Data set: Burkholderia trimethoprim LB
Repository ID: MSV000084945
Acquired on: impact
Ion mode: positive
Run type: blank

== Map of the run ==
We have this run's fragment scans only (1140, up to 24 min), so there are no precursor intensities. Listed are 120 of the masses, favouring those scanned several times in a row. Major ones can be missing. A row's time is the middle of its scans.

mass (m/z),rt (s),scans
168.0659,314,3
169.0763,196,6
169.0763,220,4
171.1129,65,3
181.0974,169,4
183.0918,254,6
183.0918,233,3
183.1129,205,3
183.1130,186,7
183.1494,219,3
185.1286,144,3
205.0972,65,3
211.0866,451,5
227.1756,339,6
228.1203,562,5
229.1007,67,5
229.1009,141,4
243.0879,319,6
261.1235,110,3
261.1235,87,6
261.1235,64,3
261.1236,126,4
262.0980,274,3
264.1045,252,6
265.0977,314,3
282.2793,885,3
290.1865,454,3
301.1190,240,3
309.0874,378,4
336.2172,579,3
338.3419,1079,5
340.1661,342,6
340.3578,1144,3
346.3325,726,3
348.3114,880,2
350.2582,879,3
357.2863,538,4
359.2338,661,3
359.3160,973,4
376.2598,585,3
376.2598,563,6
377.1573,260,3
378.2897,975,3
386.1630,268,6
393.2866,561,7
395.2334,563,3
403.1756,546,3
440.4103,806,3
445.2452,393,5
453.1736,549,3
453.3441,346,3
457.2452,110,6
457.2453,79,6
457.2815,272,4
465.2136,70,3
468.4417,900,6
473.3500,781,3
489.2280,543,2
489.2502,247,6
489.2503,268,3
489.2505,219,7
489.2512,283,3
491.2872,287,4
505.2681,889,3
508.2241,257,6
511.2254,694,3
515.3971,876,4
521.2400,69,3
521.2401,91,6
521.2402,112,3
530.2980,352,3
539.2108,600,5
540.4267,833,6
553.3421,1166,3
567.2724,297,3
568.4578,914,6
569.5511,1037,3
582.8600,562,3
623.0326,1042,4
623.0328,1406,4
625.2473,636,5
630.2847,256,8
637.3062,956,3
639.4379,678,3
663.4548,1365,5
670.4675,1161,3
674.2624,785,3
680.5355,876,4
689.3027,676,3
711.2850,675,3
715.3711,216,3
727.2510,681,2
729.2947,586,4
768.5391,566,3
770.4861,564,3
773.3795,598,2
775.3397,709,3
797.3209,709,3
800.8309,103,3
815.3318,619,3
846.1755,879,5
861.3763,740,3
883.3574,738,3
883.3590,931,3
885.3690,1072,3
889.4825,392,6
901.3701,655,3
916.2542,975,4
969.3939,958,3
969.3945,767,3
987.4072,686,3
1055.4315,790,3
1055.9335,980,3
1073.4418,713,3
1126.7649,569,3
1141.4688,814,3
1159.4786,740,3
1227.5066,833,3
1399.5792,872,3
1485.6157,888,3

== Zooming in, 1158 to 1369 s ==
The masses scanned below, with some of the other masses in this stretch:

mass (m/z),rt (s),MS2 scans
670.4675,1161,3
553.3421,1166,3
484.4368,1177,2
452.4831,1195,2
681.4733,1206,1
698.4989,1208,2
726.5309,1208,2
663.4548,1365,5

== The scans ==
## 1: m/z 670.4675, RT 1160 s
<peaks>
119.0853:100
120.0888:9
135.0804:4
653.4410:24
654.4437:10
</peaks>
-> Ion formula probably C40H64NO7+.
Assigned peaks: 653.4410 = C40H61O7+ | 135.0804 = C9H11O+ | 119.0853 = C9H11+

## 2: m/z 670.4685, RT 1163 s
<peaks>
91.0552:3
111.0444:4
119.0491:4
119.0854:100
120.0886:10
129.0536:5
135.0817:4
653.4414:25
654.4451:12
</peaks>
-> Ion formula probably C40H64NO7+.
Assigned peaks: 653.4414 = C40H61O7+ | 129.0536 = C6H9O3+ | 119.0854 = C9H11+ | 119.0491 = C8H7O+ | 111.0444 = C6H7O2+

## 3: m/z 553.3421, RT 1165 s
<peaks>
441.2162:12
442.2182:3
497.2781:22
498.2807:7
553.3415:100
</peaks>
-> Ion C32H51NaO4P+, likely [M+Na]+ of C32H51O4P; structure open. Another ion of the same compound would help confirm this.
Assigned peaks: 553.3415 = precursor | 497.2781 = C28H43NaO4P+ | 441.2162 = C24H35NaO4P+

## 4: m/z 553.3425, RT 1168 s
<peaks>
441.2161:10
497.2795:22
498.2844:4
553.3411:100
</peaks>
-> Ion C32H51NaO4P+, likely [M+Na]+ of C32H51O4P; structure open. Another ion of the same compound would help confirm this.
Assigned peaks: 553.3411 = precursor | 497.2795 = C28H43NaO4P+ | 441.2161 = C24H35NaO4P+

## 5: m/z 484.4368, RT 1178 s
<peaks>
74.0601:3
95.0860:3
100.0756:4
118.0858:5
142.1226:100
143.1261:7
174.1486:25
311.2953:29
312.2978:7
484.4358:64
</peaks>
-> Ion formula probably C29H58NO4+.
Assigned peaks: 484.4358 = precursor | 174.1486 = C9H20NO2+ | 142.1226 = C8H16NO+ | 118.0858 = C5H12NO2+

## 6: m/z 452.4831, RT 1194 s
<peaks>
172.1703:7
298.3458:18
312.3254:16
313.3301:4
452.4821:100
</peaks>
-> Ion C30H62NO+, likely [M+H]+ of C30H61NO; structure open.
Assigned peaks: 452.4821 = precursor | 312.3254 = C20H42NO+ | 298.3458 = C20H44N+ | 172.1703 = C10H22NO+
Ranked candidates for C30H61NO [M+H]+: N,N-didecyldecanamide, CCCCCCCCCCN(CCCCCCCCCC)C(=O)CCCCCCCCC: 0.46 | something else: 0.54

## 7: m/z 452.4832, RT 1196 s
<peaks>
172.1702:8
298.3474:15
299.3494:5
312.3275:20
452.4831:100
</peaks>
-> Ion C30H62NO+, likely [M+H]+ of C30H61NO; structure open.

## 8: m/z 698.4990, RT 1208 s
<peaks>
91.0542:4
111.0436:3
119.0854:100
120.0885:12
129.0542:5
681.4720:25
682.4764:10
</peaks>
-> Ion C42H68NO7+, likely [M+NH4]+ of C42H64O7; structure open.
Assigned peaks: 681.4720 = C42H65O7+ | 129.0542 = C6H9O3+ | 119.0854 = C9H11+
Ranked candidates for C42H64O7 [M+NH4]+: CCCCCCCCCCCCCCCCCC(=O)OCC(O)C1OC(c2ccc(C)c(C)c2)OC2COC(c3ccc(C)c(C)c3)OC21: 0.33 | something else: 0.67

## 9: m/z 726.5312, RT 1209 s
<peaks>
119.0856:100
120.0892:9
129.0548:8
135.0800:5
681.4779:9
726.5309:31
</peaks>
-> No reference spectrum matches. No confident formula. Fragments with one fitting formula: 135.0800 C9H11O+, 129.0548 C6H9O3+, 119.0856 C9H11+.

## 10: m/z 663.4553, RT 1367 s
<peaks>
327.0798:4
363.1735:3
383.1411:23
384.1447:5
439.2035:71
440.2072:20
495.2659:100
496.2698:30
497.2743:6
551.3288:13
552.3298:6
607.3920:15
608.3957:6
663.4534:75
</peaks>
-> Neutral formula C42H63O4P ([M+H]+); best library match Tris(2,4-di-tert-butylphenyl)phosphate, SMILES CC(C)(C)c1ccc(OP(=O)(Oc2ccc(C(C)(C)C)cc2C(C)(C)C)Oc2ccc(C(C)(C)C)cc2C(C)(C)C)c(C(C)(C)C)c1.
Assigned peaks: 663.4534 = precursor | 607.3920 = C38H56O4P+ | 551.3288 = C34H48O4P+ | 495.2659 = C30H40O4P+ | 439.2035 = C26H32O4P+ | 383.1411 = C22H24O4P+

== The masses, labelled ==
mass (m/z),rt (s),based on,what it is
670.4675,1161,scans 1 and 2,tentatively C40H64NO7+
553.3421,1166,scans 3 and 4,probably C32H51O4P [M+Na]+
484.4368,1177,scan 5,tentatively C29H58NO4+
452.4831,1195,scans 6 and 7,probably C30H61NO [M+H]+
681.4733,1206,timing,probably [M+H]+ of the molecule that gives 698.4989 (C42H64O7)
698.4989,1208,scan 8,probably C42H64O7 [M+NH4]+
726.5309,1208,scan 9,unassigned
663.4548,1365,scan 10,"putatively Tris(2,4-di-tert-butylphenyl)phosphate, C42H63O4P [M+H]+, usually a lab contaminant"

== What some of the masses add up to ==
- At 1208 s, 2 masses probably come from one molecule, C42H64O7: 698.4989 [M+NH4]+ and 681.4733 [M+H]+.